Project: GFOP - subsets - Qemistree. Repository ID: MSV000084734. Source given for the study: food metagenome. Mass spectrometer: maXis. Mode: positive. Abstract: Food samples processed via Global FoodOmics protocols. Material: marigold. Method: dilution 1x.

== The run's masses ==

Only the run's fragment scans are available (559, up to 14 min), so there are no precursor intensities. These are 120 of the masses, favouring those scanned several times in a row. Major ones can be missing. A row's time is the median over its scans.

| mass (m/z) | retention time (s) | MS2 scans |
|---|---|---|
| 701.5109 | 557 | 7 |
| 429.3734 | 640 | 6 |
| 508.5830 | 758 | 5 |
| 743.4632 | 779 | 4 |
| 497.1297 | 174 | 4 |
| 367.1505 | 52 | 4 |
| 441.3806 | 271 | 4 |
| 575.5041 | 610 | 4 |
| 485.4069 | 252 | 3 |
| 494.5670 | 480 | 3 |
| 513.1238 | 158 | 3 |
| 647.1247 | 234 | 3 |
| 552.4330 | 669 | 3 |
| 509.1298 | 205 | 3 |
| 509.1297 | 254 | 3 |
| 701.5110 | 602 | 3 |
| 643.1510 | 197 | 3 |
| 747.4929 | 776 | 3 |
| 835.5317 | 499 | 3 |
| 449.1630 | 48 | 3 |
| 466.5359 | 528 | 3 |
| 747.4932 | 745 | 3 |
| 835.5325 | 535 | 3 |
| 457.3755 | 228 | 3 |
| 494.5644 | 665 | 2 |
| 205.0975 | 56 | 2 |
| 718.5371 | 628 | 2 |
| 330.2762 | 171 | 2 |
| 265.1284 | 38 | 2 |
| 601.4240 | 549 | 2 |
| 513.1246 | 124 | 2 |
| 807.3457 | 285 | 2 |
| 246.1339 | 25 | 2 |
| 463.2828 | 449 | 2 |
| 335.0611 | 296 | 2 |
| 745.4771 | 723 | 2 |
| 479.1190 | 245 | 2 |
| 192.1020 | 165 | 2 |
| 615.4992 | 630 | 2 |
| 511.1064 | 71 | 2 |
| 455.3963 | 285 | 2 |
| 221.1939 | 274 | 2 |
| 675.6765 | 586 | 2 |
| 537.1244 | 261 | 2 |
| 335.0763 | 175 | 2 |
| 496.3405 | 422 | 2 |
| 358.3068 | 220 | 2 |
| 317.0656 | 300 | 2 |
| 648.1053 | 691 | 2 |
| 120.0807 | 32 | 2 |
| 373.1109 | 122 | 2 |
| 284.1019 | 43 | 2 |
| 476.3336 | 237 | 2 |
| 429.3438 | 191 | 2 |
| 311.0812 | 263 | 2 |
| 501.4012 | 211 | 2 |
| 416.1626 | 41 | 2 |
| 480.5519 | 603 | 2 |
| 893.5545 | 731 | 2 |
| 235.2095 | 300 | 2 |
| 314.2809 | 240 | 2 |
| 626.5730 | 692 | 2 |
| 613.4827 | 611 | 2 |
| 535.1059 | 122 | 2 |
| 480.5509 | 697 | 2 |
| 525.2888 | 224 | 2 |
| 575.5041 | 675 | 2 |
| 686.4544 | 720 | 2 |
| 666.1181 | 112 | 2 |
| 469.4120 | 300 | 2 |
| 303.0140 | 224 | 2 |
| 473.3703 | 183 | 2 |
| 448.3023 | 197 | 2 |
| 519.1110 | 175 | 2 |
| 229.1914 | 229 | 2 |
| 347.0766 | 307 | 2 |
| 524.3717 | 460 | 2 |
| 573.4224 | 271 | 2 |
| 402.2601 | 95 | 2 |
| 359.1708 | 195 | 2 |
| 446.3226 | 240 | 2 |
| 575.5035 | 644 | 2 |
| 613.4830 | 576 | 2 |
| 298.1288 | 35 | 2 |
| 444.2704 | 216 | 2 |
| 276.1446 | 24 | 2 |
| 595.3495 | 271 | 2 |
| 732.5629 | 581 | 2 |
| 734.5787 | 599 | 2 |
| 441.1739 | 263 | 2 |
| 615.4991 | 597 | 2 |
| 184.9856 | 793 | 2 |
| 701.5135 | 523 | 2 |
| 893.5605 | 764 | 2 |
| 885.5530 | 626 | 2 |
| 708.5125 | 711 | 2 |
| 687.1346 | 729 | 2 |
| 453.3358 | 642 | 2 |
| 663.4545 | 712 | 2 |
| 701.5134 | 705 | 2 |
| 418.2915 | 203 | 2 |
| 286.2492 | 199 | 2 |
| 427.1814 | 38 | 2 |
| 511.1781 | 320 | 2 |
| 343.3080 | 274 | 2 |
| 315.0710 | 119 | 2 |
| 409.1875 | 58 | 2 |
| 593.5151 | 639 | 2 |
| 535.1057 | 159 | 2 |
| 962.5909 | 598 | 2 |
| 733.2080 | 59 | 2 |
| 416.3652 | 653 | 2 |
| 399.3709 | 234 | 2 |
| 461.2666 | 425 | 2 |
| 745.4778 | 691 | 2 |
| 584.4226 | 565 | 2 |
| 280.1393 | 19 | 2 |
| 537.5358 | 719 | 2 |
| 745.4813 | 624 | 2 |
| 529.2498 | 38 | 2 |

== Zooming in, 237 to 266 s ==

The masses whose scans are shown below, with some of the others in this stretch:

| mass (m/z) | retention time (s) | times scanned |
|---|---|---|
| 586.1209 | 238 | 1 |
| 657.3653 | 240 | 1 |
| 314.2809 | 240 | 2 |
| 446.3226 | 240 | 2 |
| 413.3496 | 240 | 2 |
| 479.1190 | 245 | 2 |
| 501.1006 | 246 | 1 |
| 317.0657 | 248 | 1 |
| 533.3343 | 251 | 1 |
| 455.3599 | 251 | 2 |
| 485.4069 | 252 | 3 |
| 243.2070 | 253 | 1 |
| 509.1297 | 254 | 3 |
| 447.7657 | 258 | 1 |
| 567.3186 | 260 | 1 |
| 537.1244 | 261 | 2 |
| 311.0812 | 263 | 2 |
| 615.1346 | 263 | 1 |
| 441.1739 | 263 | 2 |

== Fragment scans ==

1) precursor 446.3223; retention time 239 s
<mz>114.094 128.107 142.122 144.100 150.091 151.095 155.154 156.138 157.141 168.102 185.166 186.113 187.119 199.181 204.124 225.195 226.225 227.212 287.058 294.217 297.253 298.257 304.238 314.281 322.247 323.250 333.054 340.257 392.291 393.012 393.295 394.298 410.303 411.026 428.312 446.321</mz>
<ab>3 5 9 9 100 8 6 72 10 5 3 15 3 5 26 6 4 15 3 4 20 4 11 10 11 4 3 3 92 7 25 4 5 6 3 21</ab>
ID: Precursor loses 3 H2O to 392.291. Low-mass fragments fit 168.102 C9H14NO2+, 156.138 C9H18NO+, 155.154 C9H19N2+, 150.091 C9H12NO+, 142.122 C8H16NO+.

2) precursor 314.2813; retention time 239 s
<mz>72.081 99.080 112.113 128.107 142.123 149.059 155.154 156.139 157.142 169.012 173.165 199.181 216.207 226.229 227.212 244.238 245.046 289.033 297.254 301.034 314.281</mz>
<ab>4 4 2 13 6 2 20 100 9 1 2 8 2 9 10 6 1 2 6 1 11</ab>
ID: Likely formula C17H35N3O2 ([M+H]+, ion C17H36N3O2+). Estimated probability 0.99.
Assigned peaks:
- 72.081 = C4H10N+
- 99.080 = C6H11O+
- 128.107 = C7H14NO+
- 142.123 = C8H16NO+
- 155.154 = C9H19N2+
- 156.139 = C9H18NO+
- 199.181 = C11H23N2O+
- 227.212 = C13H27N2O+
- 244.238 = C13H30N3O+
- 297.254 = C17H33N2O2+
- 314.281 = C17H36N3O2+ (precursor)

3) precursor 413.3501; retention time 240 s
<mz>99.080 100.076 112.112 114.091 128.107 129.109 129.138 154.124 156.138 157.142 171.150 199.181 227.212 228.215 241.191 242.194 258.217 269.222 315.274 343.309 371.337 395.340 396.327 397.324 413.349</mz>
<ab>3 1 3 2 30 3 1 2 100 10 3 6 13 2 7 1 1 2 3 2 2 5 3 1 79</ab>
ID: Likely formula C22H44N4O3 ([M+H]+, ion C22H45N4O3+). Estimated probability 0.99.
Assigned peaks:
- 128.107 = C7H14NO+
- 156.138 = C9H18NO+
- 199.181 = C11H23N2O+
- 227.212 = C13H27N2O+
- 241.191 = C13H25N2O2+
- 413.349 = C22H45N4O3+ (precursor)

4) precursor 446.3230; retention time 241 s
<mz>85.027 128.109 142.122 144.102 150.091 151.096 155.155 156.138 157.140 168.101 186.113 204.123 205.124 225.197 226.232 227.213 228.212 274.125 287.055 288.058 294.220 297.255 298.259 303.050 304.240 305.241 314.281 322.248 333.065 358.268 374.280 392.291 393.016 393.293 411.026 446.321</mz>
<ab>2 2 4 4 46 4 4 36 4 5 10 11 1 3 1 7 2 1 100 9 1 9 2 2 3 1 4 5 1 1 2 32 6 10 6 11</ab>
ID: Precursor loses 3 H2O to 392.291. Low-mass fragments fit 156.138 C9H18NO+, 150.091 C9H12NO+.

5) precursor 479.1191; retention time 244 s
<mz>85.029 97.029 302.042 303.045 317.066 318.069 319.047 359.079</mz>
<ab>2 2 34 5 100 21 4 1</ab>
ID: The ion is C22H23O12+. Estimated probability 1.00. Likely class: Flavonoids.
Assigned peaks:
- 302.042 = C15H10O7+•
- 317.066 = C16H13O7+

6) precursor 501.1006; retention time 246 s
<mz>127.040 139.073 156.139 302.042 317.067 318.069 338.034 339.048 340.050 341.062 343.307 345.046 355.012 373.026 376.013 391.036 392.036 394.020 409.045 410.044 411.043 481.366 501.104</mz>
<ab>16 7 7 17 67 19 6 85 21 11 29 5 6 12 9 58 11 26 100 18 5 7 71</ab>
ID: Precursor loses C6H10O5 to 339.048. Low-mass fragments fit 156.139 C9H18NO+.

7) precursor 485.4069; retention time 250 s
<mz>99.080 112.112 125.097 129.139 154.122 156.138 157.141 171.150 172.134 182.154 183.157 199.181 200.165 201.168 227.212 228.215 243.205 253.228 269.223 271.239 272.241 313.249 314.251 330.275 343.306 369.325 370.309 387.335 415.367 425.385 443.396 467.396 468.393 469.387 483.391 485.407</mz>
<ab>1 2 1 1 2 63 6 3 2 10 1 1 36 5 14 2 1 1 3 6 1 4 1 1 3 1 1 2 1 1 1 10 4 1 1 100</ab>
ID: Likely formula C26H52N4O4 ([M+H]+, ion C26H53N4O4+). Estimated probability 0.94.
Assigned peaks:
- 156.138 = C9H18NO+
- 171.150 = C9H19N2O+
- 182.154 = C11H20NO+
- 200.165 = C11H22NO2+
- 227.212 = C13H27N2O+
- 269.223 = C15H29N2O2+
- 271.239 = C15H31N2O2+
- 313.249 = C17H33N2O3+
- 343.306 = C18H39N4O2+
- 467.396 = C26H51N4O3+
- 485.407 = C26H53N4O4+ (precursor)

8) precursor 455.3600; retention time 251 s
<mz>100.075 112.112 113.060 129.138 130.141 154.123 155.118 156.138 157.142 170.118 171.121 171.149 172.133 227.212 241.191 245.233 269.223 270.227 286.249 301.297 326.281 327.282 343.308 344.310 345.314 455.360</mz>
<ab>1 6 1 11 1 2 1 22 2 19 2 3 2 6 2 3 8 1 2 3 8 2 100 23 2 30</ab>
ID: Tentative formulas, best first: C24H47N4O4+, score 0.17. Low-mass fragments fit 170.118 C9H16NO2+, 156.138 C9H18NO+, 129.138 C7H17N2+, 112.112 C7H14N+.

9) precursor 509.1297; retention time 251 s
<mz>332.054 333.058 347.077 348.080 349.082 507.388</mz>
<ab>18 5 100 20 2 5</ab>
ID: Likely formula C23H24O13 ([M+H]+, ion C23H25O13+). Estimated probability 0.98. Likely class: Flavonoids.
Assigned peaks:
- 347.077 = C17H15O8+

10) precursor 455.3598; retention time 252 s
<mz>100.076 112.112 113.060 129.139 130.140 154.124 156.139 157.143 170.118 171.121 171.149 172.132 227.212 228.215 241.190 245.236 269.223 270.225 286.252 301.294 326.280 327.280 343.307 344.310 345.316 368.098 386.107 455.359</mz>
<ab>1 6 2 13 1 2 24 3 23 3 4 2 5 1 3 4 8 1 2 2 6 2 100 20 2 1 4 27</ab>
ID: Tentative formulas, best first: C24H47N4O4+, score 0.35. Low-mass fragments fit 170.118 C9H16NO2+, 129.139 C7H17N2+, 112.112 C7H14N+.

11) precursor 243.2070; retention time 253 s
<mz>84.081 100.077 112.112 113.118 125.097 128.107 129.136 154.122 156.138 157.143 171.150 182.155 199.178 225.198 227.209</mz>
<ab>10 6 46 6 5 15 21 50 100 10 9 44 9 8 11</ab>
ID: Likely formula C13H26N2O2 ([M+H]+, ion C13H27N2O2+). Estimated probability 0.74.
Assigned peaks:
- 84.081 = C5H10N+
- 112.112 = C7H14N+
- 125.097 = C8H13O+
- 128.107 = C7H14NO+
- 154.122 = C9H16NO+
- 156.138 = C9H18NO+
- 171.150 = C9H19N2O+
- 182.155 = C11H20NO+

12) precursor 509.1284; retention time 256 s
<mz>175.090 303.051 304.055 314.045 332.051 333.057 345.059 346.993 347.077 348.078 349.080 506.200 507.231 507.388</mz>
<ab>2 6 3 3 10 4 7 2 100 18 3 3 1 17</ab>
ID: Likely formula C23H24O13 ([M+H]+, ion C23H25O13+). Estimated probability 0.95.
Assigned peaks:
- 347.077 = C17H15O8+

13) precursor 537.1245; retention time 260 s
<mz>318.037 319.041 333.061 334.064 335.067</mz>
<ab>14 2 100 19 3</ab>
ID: Likely formula C24H24O14 ([M+H]+, ion C24H25O14+). Estimated probability 0.95. Likely class: Flavonoids.
Assigned peaks:
- 318.037 = C15H10O8+•
- 333.061 = C16H13O8+

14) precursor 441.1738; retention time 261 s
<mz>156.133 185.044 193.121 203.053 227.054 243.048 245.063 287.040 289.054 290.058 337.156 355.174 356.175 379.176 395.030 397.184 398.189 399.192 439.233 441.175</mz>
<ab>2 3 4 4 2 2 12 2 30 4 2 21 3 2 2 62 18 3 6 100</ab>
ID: Likely formula C19H30O10 ([M+Na]+, ion C19H30NaO10+). Estimated probability 0.90.
Assigned peaks:
- 185.044 = C8H9O5+
- 203.053 = C6H12NaO6+
- 245.063 = C8H14NaO7+
- 355.174 = C16H28NaO7+
- 397.184 = C18H30NaO8+
- 441.175 = C19H30NaO10+ (precursor)

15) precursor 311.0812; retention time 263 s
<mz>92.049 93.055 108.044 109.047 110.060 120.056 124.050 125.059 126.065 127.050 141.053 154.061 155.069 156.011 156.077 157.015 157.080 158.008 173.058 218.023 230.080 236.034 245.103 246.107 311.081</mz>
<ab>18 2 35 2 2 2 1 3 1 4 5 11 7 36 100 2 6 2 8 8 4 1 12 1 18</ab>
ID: [M+H]+ of C12H14N4O4S, probably Sulfadimethoxine, COc1cc(NS(=O)(=O)c2ccc(N)cc2)nc(OC)n1. Estimated probability 0.79. Likely class: Benzene and substituted derivatives.
Chance of each structure for C12H14N4O4S [M+H]+:
- Sulfadimethoxine, COc1cc(NS(=O)(=O)c2ccc(N)cc2)nc(OC)n1 (79%)
- sulphamoprine, COc1cc(OC)nc(NS(=O)(=O)c2ccc(N)cc2)n1 (9%)
- Sulfadoxine, COc1ncnc(NS(=O)(=O)c2ccc(N)cc2)c1OC (5%)
- none of these (7%)
Assigned peaks:
- 92.049 = C6H6N+
- 108.044 = C6H6NO+
- 127.050 = C5H7N2O2+
- 154.061 = C6H8N3O2+
- 156.011 = C6H6NO2S+
- 156.077 = C6H10N3O2+
- 218.023 = C6H8N3O4S+
- 245.103 = C12H13N4O2+
- 311.081 = C12H15N4O4S+ (precursor)

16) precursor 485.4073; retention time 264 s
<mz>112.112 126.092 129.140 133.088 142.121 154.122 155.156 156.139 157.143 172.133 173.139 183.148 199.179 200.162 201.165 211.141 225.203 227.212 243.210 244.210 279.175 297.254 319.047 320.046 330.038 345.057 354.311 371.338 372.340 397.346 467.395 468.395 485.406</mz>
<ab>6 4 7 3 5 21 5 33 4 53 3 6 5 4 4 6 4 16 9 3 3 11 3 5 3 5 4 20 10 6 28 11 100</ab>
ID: Appears at about the same time as scan 11, and together they fit one molecule, C13H26N2O2, as [M+H]+ there and [2M+H]+ here. Without that clue: Tentative formulas, best first: C26H53N4O4+, score 0.21. Precursor loses H2O to 467.395. Low-mass fragments fit 172.133 C9H18NO2+, 156.139 C9H18NO+, 112.112 C7H14N+.

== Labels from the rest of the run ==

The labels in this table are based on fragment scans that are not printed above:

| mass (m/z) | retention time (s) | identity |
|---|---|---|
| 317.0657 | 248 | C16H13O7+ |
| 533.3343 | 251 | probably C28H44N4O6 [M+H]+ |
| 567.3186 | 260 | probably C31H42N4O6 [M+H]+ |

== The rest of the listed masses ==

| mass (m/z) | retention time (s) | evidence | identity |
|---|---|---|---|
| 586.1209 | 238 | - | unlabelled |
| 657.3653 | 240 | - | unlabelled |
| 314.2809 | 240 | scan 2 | probably C17H35N3O2 [M+H]+ |
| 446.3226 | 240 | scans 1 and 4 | unlabelled |
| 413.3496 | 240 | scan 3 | probably C22H44N4O3 [M+H]+ |
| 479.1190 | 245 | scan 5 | C22H23O12+ |
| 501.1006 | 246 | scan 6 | unlabelled |
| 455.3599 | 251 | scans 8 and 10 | unlabelled |
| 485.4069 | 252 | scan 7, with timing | probably [2M+H]+ of the molecule that gives 243.2070 (C13H26N2O2) |
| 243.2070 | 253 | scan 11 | probably C13H26N2O2 [M+H]+ |
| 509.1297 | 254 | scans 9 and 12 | probably C23H24O13 [M+H]+ |
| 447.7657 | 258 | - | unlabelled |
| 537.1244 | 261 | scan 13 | probably C24H24O14 [M+H]+ |
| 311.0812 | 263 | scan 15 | likely Sulfadimethoxine, C12H14N4O4S [M+H]+, often an added standard |
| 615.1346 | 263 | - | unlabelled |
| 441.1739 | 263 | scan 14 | probably C19H30O10 [M+Na]+ |

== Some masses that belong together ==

- At 253 s, 2 masses probably come from one molecule, C13H26N2O2: 243.2070 [M+H]+ and 485.4069 [2M+H]+.